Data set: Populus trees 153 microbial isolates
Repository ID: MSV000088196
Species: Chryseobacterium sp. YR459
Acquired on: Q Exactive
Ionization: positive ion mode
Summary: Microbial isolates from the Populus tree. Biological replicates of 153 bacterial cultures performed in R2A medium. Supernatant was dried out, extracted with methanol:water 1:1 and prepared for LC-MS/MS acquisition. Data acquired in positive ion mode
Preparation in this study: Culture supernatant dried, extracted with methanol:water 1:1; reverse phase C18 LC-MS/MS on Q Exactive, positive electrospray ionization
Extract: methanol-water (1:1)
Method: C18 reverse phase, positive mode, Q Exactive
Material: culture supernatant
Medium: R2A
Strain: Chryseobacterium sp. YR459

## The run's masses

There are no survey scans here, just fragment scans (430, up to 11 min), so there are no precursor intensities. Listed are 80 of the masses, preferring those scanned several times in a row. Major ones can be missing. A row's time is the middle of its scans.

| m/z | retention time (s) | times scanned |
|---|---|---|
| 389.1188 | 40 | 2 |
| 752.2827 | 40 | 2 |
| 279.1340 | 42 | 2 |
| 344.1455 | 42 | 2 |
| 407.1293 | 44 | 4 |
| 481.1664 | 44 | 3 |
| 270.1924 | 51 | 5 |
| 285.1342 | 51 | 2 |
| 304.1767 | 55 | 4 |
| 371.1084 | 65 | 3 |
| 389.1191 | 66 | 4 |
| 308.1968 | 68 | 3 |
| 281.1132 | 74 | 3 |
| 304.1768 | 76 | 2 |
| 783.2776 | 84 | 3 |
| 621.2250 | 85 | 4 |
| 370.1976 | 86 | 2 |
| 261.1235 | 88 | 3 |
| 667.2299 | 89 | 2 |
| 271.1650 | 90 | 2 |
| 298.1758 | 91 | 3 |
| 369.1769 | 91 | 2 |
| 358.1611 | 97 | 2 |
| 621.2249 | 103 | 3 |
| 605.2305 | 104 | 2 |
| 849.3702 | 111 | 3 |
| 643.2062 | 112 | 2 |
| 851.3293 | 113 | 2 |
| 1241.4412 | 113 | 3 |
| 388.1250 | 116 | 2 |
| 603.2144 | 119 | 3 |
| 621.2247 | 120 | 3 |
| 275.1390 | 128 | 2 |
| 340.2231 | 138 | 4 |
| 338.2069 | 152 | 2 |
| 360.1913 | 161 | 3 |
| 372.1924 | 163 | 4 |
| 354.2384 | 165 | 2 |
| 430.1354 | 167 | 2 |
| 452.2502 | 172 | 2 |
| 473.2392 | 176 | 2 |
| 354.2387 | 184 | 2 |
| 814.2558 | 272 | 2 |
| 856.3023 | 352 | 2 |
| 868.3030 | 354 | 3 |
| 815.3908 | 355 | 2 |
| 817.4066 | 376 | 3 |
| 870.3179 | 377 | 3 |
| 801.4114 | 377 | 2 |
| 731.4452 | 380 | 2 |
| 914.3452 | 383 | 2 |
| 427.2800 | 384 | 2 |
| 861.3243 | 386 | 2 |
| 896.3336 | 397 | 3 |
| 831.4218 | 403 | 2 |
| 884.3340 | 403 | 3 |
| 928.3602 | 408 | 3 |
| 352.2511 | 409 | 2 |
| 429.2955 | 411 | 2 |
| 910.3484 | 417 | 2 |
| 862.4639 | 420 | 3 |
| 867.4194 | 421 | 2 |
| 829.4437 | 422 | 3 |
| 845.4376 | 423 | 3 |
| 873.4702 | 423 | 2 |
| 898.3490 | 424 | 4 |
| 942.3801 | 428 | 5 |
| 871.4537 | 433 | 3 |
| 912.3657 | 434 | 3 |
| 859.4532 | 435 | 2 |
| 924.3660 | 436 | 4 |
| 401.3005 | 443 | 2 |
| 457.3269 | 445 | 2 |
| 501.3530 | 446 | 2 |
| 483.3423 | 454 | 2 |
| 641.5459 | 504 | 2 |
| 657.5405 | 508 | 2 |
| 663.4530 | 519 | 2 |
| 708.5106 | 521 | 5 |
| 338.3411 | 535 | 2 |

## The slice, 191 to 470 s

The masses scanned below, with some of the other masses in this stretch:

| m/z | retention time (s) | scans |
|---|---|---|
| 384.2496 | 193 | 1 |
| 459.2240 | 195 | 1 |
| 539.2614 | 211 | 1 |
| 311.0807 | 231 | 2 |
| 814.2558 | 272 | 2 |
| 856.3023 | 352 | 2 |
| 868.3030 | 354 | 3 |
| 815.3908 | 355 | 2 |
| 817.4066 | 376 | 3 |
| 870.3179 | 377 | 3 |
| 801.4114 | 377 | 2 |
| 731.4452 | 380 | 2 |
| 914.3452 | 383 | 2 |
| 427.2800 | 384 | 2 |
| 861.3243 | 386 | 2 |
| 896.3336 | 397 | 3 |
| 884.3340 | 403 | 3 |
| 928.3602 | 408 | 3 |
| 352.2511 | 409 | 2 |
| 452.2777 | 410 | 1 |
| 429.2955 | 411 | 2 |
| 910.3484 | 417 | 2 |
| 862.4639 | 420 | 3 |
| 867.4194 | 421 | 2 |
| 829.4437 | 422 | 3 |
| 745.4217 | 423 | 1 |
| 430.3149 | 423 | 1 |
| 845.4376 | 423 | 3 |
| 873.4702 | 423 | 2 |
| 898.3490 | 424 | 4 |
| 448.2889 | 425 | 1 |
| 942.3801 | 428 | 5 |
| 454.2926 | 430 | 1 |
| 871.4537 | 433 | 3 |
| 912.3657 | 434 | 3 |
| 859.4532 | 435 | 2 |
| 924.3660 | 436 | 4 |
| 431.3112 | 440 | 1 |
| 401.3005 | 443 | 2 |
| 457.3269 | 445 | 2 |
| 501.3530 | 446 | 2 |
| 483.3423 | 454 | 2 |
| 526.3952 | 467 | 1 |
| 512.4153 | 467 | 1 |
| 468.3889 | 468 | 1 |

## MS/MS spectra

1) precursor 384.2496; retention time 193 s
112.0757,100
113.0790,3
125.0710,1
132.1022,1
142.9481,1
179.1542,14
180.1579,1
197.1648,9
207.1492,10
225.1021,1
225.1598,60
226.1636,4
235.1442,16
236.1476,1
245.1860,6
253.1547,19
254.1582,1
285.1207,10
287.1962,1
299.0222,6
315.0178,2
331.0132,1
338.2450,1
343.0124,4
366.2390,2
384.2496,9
C19H34N3O5+; most likely C19H33N3O5 as [M+H]+. No structure assigned. (p = 0.99). Likely class: Carboxylic acids and derivatives.
Peak assignments: 112.0757: C6H10NO+; 179.1542: C11H19N2+; 197.1648: C11H21N2O+; 207.1492: C12H19N2O+; 225.1598: C12H21N2O2+; 235.1442: C13H19N2O2+; 245.1860: C12H25N2O3+; 253.1547: C13H21N2O3+; 384.2496: C19H34N3O5+ precursor

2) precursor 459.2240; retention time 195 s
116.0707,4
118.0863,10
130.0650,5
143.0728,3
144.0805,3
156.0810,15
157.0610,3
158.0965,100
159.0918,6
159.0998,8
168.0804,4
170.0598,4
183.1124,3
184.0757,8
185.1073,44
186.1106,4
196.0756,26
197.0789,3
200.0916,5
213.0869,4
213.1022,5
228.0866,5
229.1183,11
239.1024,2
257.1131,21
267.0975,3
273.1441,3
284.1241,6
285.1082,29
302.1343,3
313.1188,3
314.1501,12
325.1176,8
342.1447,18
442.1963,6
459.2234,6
C23H31N4O6+; most likely C23H30N4O6 as [M+H]+. No structure assigned. (p = 1.00). Likely class: Carboxylic acids and derivatives.
Peak assignments: 118.0863: C5H12NO2+; 130.0650: C9H8N+; 156.0810: C11H10N+; 158.0965: C11H12N+; 159.0918: C10H11N2+; 168.0804: C12H10N+; 170.0598: C11H8NO+; 184.0757: C12H10NO+; 185.1073: C12H13N2+; 196.0756: C13H10NO+; 200.0916: C9H14NO4+; 213.1022: C13H13N2O+; 228.0866: C10H14NO5+; 229.1183: C10H17N2O4+; 257.1131: C11H17N2O5+; 284.1241: C12H18N3O5+; 285.1082: C12H17N2O6+; 314.1501: C17H20N3O3+; 325.1176: C18H17N2O4+; 342.1447: C18H20N3O4+; 442.1963: C23H28N3O6+; 459.2234: C23H31N4O6+ precursor

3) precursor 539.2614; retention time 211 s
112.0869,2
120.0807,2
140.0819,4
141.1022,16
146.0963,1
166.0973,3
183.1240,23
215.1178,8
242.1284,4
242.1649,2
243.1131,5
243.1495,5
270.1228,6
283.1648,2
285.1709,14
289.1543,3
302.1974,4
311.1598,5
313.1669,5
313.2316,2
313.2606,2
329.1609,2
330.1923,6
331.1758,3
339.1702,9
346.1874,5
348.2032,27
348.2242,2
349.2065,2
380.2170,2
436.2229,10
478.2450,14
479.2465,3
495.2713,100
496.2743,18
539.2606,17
C27H35N6O6+; most likely C27H34N6O6 as [M+H]+. No structure assigned. (p = 0.95). Likely class: Carboxylic acids and derivatives.
Peak assignments: 141.1022: C7H13N2O+; 183.1240: C8H15N4O+; 215.1178: C13H15N2O+; 242.1284: C14H16N3O+; 243.1131: C14H15N2O2+; 243.1495: C15H19N2O+; 311.1598: C15H23N2O5+; 313.1669: C17H21N4O2+; 339.1702: C20H23N2O3+; 346.1874: C17H24N5O3+; 348.2032: C17H26N5O3+; 436.2229: C25H30N3O4+; 478.2450: C26H32N5O4+; 495.2713: C26H35N6O4+; 539.2606: C27H35N6O6+ precursor

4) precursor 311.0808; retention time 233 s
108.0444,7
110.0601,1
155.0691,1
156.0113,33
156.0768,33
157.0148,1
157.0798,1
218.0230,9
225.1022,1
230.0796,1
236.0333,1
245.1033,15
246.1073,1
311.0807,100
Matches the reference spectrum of Sulfadimethoxine. Formula C12H14N4O4S, ion [M+H]+, structure COc1cc(NS(=O)(=O)c2ccc(N)cc2)nc(OC)n1. A positional isomer or stereoisomer could give the same spectrum. Belongs to Benzenoids > Benzene and substituted derivatives.
Peak assignments: 108.0444: C6H6NO+; 156.0113: C6H6NO2S+ from *S(=O)(=O)c1ccc(N)cc1; 156.0768: C6H10N3O2+ from *Nc1cc(OC)nc(OC)n1; 218.0230: C6H8N3O4S+ from *S(=O)(=O)Nc1cc(OC)nc(OC)n1; 245.1033: C12H13N4O2+; 311.0807: C12H15N4O4S+ precursor

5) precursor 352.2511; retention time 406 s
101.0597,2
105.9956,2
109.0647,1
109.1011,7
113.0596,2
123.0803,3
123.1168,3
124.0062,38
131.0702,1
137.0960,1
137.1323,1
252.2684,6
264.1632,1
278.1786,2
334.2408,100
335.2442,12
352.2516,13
C17H38NO4S+; most likely C17H37NO4S as [M+H]+. No structure assigned. (p = 0.96). Likely class: Organic sulfonic acids and derivatives.
Peak assignments: 109.1011: C8H13+; 124.0062: C2H6NO3S+; 252.2684: C17H34N+; 334.2408: C17H36NO3S+; 352.2516: C17H38NO4S+ precursor

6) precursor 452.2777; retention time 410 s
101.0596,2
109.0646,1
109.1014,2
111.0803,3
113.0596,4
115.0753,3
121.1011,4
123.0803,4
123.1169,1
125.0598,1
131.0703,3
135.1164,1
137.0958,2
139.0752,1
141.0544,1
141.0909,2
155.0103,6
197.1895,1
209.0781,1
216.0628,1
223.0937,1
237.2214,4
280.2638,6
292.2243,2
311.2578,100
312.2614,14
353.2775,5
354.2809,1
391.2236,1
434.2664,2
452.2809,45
Fragments are those of a lysophosphatidylethanolamine. Mass fits LPE 16:1, C21H42NO7P, as [M+H]+.
Peak assignments: 113.0596: C6H9O2+; 123.0803: C8H11O+; 155.0103: C3H8O5P+; 237.2214: C16H29O+; 280.2638: C18H34NO+; 311.2578: C19H35O3+; 452.2809: C21H43NO7P+ precursor

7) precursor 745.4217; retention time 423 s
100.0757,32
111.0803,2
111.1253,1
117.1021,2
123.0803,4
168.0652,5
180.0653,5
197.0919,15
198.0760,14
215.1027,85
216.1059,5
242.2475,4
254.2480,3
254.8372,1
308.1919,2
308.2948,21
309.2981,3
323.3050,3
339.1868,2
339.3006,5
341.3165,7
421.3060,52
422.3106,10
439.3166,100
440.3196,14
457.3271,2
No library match. Formula candidates: C47H57N2O6+, score 0.08. Fragments with one fitting formula: 100.0757 C5H10NO+.

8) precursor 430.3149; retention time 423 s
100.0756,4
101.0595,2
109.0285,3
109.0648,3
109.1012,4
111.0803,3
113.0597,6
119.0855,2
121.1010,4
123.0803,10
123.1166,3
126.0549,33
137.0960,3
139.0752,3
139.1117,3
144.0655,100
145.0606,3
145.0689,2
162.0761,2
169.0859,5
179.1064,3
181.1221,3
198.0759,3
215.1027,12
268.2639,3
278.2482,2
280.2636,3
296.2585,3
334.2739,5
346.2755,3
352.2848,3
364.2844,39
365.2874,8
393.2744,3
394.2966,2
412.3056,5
Ion formula C23H44NO6+; adduct and structure open. (p = 1.00).
Peak assignments: 100.0756: C5H10NO+; 109.1012: C8H13+; 113.0597: C6H9O2+; 121.1010: C9H13+; 123.0803: C8H11O+; 126.0549: C6H8NO2+; 144.0655: C6H10NO3+; 169.0859: C9H13O3+; 334.2739: C21H36NO2+; 364.2844: C22H38NO3+; 412.3056: C23H42NO5+

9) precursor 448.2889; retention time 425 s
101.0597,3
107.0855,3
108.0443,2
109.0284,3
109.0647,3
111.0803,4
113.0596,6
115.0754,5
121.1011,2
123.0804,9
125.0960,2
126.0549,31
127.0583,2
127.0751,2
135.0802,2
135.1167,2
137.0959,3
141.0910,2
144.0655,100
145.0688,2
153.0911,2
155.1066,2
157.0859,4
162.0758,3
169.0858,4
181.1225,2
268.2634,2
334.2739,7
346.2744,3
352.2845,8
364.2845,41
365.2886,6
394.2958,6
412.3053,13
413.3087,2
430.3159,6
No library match. Formula candidates: C26H42NO3S+, score 0.36; C22H42NO8+, score 0.12. Fragments with one fitting formula: 144.0655 C6H10NO3+, 126.0549 C6H8NO2+, 123.0804 C8H11O+, 113.0596 C6H9O2+.

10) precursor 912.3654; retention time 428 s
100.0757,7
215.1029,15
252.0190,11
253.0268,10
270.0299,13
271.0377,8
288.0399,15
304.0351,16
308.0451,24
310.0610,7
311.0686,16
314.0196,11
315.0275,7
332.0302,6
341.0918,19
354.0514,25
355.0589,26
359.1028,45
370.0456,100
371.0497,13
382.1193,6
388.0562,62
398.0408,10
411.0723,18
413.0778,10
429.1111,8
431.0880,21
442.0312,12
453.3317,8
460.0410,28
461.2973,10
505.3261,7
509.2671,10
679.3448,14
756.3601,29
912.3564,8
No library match. No confident formula. Fragments with one fitting formula: 100.0757 C5H10NO+.

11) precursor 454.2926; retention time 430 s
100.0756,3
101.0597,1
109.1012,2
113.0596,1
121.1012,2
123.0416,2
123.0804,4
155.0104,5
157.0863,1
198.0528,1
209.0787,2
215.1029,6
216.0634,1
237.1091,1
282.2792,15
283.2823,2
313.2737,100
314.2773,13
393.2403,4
LPE 16:0, C21H44NO7P, [M+H]+; lysophosphatidylethanolamine by its class-specific fragments.
Peak assignments: 123.0804: C8H11O+; 155.0104: C3H8O5P+; 282.2792: C18H36NO+; 313.2737: C19H37O3+

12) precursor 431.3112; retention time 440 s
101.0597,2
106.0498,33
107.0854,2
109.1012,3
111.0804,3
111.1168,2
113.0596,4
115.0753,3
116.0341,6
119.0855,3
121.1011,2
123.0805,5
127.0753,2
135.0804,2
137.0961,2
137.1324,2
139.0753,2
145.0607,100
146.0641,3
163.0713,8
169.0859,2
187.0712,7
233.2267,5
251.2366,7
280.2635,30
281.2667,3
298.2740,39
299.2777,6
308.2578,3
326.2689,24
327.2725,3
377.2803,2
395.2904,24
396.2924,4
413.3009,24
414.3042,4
C22H43N2O6+; most likely C22H42N2O6 as [M+H]+. No structure assigned. (p = 0.96). Likely class: Carboxylic acids and derivatives.
Peak assignments: 106.0498: C3H8NO3+; 113.0596: C6H9O2+; 116.0341: C4H6NO3+; 123.0805: C8H11O+; 145.0607: C5H9N2O3+; 163.0713: C5H11N2O4+; 187.0712: C7H11N2O4+; 233.2267: C17H29+; 251.2366: C17H31O+; 280.2635: C18H34NO+; 298.2740: C18H36NO2+; 326.2689: C19H36NO3+; 395.2904: C22H39N2O4+; 413.3009: C22H41N2O5+

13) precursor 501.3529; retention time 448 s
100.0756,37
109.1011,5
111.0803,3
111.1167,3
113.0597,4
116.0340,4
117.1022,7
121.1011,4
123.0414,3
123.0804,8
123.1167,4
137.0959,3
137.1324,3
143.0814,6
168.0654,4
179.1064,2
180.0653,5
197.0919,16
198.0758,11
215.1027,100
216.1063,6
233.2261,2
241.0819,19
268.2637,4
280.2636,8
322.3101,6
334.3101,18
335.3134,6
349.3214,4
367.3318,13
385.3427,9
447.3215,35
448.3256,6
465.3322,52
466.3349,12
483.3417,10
C26H49N2O7+; most likely C26H48N2O7 as [M+H]+. No structure assigned. (p = 0.87).
Peak assignments: 100.0756: C5H10NO+; 109.1011: C8H13+; 117.1022: C5H13N2O+; 123.0804: C8H11O+; 123.1167: C9H15+; 143.0814: C6H11N2O2+; 168.0654: C8H10NO3+; 180.0653: C9H10NO3+; 197.0919: C9H13N2O3+; 198.0758: C9H12NO4+; 215.1027: C9H15N2O4+; 241.0819: C10H13N2O5+; 268.2637: C17H34NO+; 280.2636: C18H34NO+; 322.3101: C21H40NO+; 334.3101: C22H40NO+; 349.3214: C22H41N2O+; 367.3318: C22H43N2O2+; 385.3427: C22H45N2O3+; 447.3215: C26H43N2O4+; 465.3322: C26H45N2O5+; 483.3417: C26H47N2O6+

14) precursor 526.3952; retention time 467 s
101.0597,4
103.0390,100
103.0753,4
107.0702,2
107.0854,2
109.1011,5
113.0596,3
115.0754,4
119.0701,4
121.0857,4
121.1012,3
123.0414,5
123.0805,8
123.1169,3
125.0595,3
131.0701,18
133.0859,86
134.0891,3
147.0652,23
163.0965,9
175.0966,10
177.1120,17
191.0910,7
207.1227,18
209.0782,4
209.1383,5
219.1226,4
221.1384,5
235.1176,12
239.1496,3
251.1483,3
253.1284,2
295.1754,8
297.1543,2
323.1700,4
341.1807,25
C26H56NO9+; most likely C26H52O9 as [M+NH4]+. No structure assigned. (p = 0.99). Likely class: Carboxylic acids and derivatives.
Peak assignments: 103.0390: C4H7O3+; 103.0753: C5H11O2+; 109.1011: C8H13+; 119.0701: C5H11O3+; 121.0857: C5H13O3+; 123.0805: C8H11O+; 131.0701: C6H11O3+; 133.0859: C6H13O3+; 147.0652: C6H11O4+; 163.0965: C7H15O4+; 175.0966: C8H15O4+; 177.1120: C8H17O4+; 191.0910: C8H15O5+; 207.1227: C9H19O5+; 209.1383: C9H21O5+; 221.1384: C10H21O5+; 235.1176: C10H19O6+; 295.1754: C13H27O7+; 341.1807: C14H29O9+

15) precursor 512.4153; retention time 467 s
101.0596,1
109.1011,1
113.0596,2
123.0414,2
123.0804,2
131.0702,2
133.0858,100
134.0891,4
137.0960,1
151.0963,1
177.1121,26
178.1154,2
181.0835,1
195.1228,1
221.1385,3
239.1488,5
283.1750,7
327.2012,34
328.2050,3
C26H58NO8+; most likely C26H54O8 as [M+NH4]+. No structure assigned. (p = 0.96). Likely class: Organooxygen compounds.
Peak assignments: 133.0858: C6H13O3+; 177.1121: C8H17O4+; 239.1488: C10H23O6+; 283.1750: C12H27O7+; 327.2012: C14H31O8+
Chance of each structure for C26H54O8 [M+NH4]+: 38% Dodecylheptaglycol, CCCCCCCCCCCCOCCOCCOCCOCCOCCOCCOCCO; 4% CCCCCCCCCCC(C)OCCOCCOCCOCCOCCOCCOCCO (in silico); 4% CCCCCCCC(CCCC)OCCOCCOCCOCCOCCOCCOCCO; 54% none of these

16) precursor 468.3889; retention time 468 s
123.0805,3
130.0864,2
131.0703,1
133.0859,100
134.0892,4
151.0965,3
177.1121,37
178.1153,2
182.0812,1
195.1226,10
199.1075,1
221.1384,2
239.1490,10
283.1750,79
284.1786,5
C24H54NO7+; most likely C24H50O7 as [M+NH4]+. No structure assigned. (p = 0.96). Likely class: Organooxygen compounds.
Peak assignments: 195.1226: C8H19O5+; 239.1490: C10H23O6+; 283.1750: C12H27O7+

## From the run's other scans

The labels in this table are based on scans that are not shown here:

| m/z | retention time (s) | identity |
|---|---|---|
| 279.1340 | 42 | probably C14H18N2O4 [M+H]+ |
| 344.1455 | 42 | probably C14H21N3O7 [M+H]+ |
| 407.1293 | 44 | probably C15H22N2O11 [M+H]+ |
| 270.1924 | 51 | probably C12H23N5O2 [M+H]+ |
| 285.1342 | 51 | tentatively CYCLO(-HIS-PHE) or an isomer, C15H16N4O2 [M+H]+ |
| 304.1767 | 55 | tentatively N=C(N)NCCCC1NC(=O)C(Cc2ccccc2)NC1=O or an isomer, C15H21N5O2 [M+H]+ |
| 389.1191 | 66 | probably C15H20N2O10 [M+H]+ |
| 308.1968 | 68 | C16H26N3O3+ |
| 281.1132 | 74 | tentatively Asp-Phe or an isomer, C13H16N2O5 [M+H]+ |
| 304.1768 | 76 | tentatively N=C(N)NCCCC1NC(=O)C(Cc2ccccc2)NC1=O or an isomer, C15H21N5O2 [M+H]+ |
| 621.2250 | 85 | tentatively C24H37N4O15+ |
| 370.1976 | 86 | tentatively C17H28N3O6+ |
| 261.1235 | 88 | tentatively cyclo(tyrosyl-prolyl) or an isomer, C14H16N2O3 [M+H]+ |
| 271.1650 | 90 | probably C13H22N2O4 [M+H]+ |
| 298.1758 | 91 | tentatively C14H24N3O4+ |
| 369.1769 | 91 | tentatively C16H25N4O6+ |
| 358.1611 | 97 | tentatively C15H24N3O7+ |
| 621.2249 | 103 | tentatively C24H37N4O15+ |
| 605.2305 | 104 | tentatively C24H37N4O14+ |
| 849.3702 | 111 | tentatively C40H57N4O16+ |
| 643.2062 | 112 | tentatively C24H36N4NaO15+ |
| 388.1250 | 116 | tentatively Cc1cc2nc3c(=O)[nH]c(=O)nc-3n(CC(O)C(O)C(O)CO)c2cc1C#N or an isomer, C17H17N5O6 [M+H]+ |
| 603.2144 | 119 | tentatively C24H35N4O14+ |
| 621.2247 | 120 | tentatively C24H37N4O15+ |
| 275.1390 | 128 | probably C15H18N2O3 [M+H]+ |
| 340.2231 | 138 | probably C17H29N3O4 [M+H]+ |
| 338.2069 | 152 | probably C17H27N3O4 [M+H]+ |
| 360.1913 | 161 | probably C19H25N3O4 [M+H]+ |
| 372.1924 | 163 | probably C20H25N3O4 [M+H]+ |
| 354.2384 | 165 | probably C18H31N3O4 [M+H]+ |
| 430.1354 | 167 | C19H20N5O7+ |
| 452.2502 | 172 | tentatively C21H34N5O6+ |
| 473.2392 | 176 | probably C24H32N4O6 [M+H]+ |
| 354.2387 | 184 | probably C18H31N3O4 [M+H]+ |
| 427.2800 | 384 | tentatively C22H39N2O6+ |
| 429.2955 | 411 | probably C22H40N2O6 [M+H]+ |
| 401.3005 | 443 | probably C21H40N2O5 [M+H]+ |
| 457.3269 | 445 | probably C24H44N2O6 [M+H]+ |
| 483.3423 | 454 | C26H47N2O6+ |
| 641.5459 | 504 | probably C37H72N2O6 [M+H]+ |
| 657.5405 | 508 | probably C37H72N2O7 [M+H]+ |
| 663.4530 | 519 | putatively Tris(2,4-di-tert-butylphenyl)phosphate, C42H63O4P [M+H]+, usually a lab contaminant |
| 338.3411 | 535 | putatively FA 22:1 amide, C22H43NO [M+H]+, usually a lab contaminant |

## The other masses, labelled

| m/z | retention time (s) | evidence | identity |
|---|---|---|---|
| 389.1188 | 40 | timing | probably [M+H-H2O]+ of the molecule that gives 407.1293 (C15H22N2O11) |
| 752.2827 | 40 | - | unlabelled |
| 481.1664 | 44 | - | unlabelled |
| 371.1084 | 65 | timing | probably [M+H-H2O]+ of the molecule that gives 389.1191 (C15H20N2O10) |
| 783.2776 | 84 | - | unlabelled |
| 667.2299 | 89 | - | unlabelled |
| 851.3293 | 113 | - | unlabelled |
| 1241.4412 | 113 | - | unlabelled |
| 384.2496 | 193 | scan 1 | probably C19H33N3O5 [M+H]+ |
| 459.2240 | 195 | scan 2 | probably C23H30N4O6 [M+H]+ |
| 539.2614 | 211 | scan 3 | probably C27H34N6O6 [M+H]+ |
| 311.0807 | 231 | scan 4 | putatively Sulfadimethoxine, C12H14N4O4S [M+H]+, often an added standard |
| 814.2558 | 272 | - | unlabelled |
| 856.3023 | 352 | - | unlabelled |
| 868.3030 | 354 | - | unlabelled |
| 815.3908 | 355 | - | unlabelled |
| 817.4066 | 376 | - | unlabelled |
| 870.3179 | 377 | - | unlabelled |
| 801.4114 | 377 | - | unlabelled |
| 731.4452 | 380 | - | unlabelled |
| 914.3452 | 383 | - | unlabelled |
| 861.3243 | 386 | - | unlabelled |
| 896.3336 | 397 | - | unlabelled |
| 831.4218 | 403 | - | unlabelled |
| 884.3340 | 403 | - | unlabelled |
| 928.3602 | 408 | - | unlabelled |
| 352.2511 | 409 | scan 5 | probably C17H37NO4S [M+H]+ |
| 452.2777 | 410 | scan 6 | LPE 16:1, C21H42NO7P [M+H]+ |
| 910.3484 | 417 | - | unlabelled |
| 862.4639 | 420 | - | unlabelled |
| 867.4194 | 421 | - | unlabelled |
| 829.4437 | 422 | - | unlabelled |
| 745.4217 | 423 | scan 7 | unlabelled |
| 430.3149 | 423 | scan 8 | C23H44NO6+ |
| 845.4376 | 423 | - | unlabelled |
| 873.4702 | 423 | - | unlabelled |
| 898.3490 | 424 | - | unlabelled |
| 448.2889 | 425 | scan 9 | unlabelled |
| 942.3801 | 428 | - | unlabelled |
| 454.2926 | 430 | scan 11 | LPE 16:0, C21H44NO7P [M+H]+ |
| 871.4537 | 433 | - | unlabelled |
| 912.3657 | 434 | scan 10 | unlabelled |
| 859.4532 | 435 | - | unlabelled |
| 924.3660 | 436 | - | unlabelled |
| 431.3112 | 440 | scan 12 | probably C22H42N2O6 [M+H]+ |
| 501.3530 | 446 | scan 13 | probably C26H48N2O7 [M+H]+ |
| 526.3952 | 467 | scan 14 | probably C26H52O9 [M+NH4]+ |
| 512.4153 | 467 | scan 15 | probably C26H54O8 [M+NH4]+, in a PEG-type series, so probably a contaminant |
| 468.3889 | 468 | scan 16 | probably C24H50O7 [M+NH4]+, in a PEG-type series, so probably a contaminant |
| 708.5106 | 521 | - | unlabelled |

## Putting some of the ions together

- At 44 s, 2 masses probably come from one molecule, C15H22N2O11: 407.1293 [M+H]+ and 389.1188 [M+H-H2O]+.
- At 66 s, 2 masses probably come from one molecule, C15H20N2O10: 389.1191 [M+H]+ and 371.1084 [M+H-H2O]+.